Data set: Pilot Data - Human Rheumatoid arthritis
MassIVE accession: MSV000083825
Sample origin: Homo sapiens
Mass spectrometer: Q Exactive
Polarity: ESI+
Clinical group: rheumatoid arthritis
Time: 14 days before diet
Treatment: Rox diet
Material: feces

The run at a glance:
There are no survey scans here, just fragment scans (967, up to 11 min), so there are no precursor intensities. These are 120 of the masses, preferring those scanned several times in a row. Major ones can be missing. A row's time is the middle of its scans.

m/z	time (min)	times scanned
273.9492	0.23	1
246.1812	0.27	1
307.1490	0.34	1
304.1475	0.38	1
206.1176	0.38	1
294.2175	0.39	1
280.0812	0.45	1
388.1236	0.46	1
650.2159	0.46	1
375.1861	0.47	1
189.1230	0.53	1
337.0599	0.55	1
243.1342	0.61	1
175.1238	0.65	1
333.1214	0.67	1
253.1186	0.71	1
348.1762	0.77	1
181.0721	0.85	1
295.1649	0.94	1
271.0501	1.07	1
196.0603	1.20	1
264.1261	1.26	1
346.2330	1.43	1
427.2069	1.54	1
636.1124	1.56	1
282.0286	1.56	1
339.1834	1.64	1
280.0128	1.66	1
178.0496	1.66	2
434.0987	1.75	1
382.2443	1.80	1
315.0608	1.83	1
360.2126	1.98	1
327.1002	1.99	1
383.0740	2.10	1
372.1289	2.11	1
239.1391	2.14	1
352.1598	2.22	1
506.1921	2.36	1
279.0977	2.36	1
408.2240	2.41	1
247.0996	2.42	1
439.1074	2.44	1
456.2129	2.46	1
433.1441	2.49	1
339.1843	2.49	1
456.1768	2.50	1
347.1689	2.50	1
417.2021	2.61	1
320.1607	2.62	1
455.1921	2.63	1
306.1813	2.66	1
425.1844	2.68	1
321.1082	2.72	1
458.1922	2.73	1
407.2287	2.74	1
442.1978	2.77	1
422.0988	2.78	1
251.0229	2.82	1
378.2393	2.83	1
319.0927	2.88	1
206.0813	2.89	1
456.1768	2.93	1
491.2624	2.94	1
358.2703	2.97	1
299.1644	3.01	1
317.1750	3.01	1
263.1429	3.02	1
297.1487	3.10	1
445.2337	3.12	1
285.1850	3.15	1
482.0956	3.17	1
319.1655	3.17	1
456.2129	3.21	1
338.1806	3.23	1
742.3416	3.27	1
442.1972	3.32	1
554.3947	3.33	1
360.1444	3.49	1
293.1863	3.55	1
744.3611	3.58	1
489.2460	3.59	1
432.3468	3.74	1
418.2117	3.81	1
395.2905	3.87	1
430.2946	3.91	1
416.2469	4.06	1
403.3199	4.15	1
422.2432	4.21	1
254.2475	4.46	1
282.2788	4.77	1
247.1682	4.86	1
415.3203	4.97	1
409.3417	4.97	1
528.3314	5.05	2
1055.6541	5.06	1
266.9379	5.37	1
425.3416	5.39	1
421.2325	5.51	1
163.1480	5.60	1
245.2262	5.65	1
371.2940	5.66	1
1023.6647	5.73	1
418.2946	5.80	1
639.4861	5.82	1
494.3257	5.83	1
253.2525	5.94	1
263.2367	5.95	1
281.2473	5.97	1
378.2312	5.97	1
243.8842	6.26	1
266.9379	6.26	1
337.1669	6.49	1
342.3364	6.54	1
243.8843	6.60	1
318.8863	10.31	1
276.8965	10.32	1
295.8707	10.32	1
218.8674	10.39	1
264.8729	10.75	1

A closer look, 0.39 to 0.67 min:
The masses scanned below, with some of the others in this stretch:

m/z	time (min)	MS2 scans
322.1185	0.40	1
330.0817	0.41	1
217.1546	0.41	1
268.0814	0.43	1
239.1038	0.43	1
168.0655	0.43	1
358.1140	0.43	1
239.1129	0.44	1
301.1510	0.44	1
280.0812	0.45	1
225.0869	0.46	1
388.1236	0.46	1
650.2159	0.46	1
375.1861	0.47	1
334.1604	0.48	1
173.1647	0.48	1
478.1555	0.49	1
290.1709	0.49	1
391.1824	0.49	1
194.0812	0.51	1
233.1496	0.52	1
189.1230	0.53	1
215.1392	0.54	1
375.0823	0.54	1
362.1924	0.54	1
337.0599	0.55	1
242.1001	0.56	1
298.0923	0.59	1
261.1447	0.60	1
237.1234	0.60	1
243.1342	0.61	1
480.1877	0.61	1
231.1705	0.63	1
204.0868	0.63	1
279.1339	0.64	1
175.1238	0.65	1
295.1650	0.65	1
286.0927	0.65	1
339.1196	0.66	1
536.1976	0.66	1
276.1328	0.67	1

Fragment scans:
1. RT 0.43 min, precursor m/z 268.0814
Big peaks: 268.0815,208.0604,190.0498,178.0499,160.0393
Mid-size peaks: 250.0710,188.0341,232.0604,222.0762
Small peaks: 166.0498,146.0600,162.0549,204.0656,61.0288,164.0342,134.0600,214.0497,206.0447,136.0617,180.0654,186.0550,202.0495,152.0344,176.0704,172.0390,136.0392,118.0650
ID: The ion is C12H14NO6+.

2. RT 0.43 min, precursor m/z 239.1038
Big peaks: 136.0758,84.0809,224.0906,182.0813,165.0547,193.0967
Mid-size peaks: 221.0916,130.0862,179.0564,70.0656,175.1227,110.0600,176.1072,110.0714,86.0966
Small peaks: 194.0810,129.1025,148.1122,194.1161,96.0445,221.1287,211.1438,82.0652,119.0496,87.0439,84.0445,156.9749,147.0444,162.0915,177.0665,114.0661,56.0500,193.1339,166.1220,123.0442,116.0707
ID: Small ions: 136.0758 C8H10NO+, 130.0862 C6H12NO2+, 110.0600 C6H8NO+, 84.0809 C5H10N+, 70.0656 C4H8N+. Commonly read as 136.0758 (tyrosine immonium), 84.0809 (lysine or pipecolate immonium), 70.0656 (proline immonium), though other structures fit.

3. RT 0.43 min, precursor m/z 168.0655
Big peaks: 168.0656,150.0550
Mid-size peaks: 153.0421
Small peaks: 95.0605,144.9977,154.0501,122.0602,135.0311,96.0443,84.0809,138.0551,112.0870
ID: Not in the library, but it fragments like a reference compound (CCCNc1cc(C(=O)O)ccc1O) offset by -28.0313 = -C2H4. 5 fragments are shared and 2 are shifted. Ion C8H10NO3+, neutral C8H9NO3. The formula is firmer than the structure.

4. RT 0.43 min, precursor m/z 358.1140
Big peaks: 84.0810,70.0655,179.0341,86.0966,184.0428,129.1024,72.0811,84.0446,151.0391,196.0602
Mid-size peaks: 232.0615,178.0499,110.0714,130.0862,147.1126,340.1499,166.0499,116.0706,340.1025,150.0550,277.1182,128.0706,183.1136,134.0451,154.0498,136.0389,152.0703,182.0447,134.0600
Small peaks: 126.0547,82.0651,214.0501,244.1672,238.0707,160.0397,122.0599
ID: The ion is C15H20NO9+.

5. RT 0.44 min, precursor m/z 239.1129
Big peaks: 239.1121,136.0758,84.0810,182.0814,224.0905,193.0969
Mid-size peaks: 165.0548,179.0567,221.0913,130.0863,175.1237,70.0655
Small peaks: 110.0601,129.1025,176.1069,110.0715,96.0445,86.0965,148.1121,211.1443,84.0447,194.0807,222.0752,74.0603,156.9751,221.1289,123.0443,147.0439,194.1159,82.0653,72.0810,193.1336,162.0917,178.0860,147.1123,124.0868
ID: Small ions: 136.0758 C8H10NO+, 130.0863 C6H12NO2+, 110.0601 C6H8NO+, 84.0810 C5H10N+, 70.0655 C4H8N+. Commonly read as 136.0758 (tyrosine immonium), 84.0810 (lysine or pipecolate immonium), though other structures fit.

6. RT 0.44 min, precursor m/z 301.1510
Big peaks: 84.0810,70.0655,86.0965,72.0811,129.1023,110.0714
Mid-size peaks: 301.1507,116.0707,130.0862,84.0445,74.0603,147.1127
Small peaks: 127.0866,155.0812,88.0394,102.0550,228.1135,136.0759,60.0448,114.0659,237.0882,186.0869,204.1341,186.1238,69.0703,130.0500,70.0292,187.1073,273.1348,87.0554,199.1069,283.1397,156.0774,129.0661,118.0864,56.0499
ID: Likely formula C12H20N4O5 ([M+H]+, ion C12H21N4O5+).

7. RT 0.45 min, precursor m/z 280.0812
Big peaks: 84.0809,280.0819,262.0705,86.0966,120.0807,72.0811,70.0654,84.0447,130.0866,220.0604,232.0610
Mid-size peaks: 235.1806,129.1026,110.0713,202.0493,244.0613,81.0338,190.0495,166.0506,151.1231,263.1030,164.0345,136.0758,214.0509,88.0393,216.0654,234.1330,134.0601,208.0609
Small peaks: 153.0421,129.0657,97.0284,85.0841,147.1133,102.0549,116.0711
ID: Tentative composition C13H14NO6+.

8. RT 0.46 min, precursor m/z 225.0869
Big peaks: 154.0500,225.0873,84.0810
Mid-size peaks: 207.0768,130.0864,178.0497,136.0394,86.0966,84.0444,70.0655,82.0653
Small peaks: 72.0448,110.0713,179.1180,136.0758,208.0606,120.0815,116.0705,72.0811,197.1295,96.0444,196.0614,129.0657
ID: The ion is C10H13N2O4+.

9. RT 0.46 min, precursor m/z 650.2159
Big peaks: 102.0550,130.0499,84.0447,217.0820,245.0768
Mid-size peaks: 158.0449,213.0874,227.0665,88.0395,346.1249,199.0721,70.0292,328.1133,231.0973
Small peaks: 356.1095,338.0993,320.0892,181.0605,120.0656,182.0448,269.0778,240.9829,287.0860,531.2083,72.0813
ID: Likely formula C24H35N5O16 ([M+H]+, ion C24H36N5O16+).
Structure candidates for C24H35N5O16 [M+H]+, most likely first:
- CC(=O)NC(CC(=O)O)C(=O)NC(CCC(=O)O)C(=O)NC(CC(=O)O)C(=O)NC(CCC(=O)O)C(=O)NC(C(=O)O)C(C)O (in silico) (0.19)
- other (0.81)

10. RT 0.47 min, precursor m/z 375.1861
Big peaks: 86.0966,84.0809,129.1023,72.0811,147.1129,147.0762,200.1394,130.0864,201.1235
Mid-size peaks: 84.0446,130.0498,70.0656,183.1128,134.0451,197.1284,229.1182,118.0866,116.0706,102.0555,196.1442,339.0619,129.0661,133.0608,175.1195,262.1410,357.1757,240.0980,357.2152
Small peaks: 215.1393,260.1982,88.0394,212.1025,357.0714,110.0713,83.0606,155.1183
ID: Neutral losses: H2O to 357.1757. [M+H]+ of C15H26N4O7; a weak lead is Asp-Leu-Gln, CC(C)CC(NC(=O)C(N)CC(=O)O)C(=O)NC(CCC(N)=O)C(=O)O or something close to it.

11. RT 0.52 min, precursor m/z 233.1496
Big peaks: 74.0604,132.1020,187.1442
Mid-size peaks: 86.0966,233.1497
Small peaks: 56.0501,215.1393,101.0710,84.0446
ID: Neutral losses: CH2O2 to 187.1442. Likely formula C10H20N2O4 ([M+H]+, ion C10H21N2O4+).

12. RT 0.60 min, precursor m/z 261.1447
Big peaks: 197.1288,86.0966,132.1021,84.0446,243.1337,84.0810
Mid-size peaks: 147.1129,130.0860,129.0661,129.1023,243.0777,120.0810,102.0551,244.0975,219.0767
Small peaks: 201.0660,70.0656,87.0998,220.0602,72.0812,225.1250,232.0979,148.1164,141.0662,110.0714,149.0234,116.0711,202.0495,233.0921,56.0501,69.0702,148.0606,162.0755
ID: Likely formula C11H20N2O5 ([M+H]+, ion C11H21N2O5+).
Structure candidates for C11H20N2O5 [M+H]+, most likely first:
- Glu-Leu, CC(C)CC(NC(=O)C(N)CCC(=O)O)C(=O)O (0.19)
- glutamylisoleucine, CCC(C)C(NC(=O)C(N)CCC(=O)O)C(=O)O (0.10)
- other (0.71)

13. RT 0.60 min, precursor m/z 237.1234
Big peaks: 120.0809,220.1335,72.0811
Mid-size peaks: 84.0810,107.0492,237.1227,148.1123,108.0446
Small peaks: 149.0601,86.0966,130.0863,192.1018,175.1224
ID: Likely formula C12H16N2O3 ([M+H]+, ion C12H17N2O3+).

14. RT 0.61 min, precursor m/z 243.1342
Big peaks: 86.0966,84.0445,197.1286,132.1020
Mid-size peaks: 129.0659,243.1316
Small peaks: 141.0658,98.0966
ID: Elutes with scan 12, and together they fit one molecule, C11H20N2O5, as [M+H]+ there and [M+H-H2O]+ here. So this ion is probably C11H19N2O4+.

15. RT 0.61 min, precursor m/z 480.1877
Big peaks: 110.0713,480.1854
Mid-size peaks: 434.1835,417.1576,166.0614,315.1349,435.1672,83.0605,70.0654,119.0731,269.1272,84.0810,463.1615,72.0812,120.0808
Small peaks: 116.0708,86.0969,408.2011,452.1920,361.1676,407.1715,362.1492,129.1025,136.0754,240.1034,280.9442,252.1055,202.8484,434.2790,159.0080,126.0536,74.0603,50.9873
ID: Likely formula C24H25N5O6 ([M+H]+, ion C24H26N5O6+). Class: Carboxylic acids and derivatives.
Structure candidates for C24H25N5O6 [M+H]+, most likely first:
- NC1Cc2ccc(O)c(c2)Oc2ccc(cc2)CC(C(=O)O)NC(=O)C(Cc2cnc[nH]2)NC1=O (in silico) (0.12)
- other (0.88)

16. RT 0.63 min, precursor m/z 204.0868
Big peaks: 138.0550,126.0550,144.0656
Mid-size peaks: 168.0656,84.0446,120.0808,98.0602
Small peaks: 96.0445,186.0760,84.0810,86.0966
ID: The ion is C8H14NO5+. Class: Organooxygen compounds.

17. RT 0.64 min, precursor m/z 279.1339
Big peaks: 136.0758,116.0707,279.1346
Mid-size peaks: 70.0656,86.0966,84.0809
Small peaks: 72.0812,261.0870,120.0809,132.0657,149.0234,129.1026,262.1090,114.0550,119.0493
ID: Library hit: tyrosyl-proline; C14H18N2O4; [M+H]+; NC(Cc1ccc(O)cc1)C(=O)N1CCCC1C(=O)O.

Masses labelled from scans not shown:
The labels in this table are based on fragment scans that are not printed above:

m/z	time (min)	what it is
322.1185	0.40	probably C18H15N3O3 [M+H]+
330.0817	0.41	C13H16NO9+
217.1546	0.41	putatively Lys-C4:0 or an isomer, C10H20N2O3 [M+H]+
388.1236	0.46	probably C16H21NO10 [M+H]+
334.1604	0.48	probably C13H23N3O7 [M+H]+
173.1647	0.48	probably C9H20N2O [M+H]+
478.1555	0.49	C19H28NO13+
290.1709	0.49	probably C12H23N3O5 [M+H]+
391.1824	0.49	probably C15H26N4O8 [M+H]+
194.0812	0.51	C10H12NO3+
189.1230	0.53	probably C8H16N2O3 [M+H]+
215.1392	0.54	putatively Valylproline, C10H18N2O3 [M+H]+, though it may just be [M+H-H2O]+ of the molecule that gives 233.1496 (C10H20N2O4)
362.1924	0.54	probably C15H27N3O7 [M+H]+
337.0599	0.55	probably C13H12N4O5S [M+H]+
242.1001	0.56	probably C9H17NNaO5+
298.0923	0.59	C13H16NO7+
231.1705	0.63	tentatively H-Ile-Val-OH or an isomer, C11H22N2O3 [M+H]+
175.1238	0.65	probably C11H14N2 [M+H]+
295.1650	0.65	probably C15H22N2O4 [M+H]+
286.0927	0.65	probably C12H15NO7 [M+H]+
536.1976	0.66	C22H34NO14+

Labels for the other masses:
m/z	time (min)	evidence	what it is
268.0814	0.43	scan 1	C12H14NO6+
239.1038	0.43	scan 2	unknown
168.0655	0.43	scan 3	C8H10NO3+
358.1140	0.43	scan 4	C15H20NO9+
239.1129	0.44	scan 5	unknown
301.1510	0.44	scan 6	probably C12H20N4O5 [M+H]+
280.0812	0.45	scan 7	tentatively C13H14NO6+
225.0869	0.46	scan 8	C10H13N2O4+
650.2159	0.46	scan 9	probably C24H35N5O16 [M+H]+
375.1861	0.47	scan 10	tentatively Asp-Leu-Gln or an isomer, C15H26N4O7 [M+H]+
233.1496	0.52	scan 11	probably C10H20N2O4 [M+H]+
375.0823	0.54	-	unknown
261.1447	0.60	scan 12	probably C11H20N2O5 [M+H]+
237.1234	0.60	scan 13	probably C12H16N2O3 [M+H]+
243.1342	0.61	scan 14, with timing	probably [M+H-H2O]+ of the molecule that gives 261.1447 (C11H20N2O5)
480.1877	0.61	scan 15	probably C24H25N5O6 [M+H]+
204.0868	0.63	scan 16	C8H14NO5+
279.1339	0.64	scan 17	putatively tyrosyl-proline, C14H18N2O4 [M+H]+
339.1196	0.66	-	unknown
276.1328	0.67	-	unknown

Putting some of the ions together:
- At 0.60 min, 2 masses probably come from one molecule, C11H20N2O5: 261.1447 [M+H]+ and 243.1342 [M+H-H2O]+.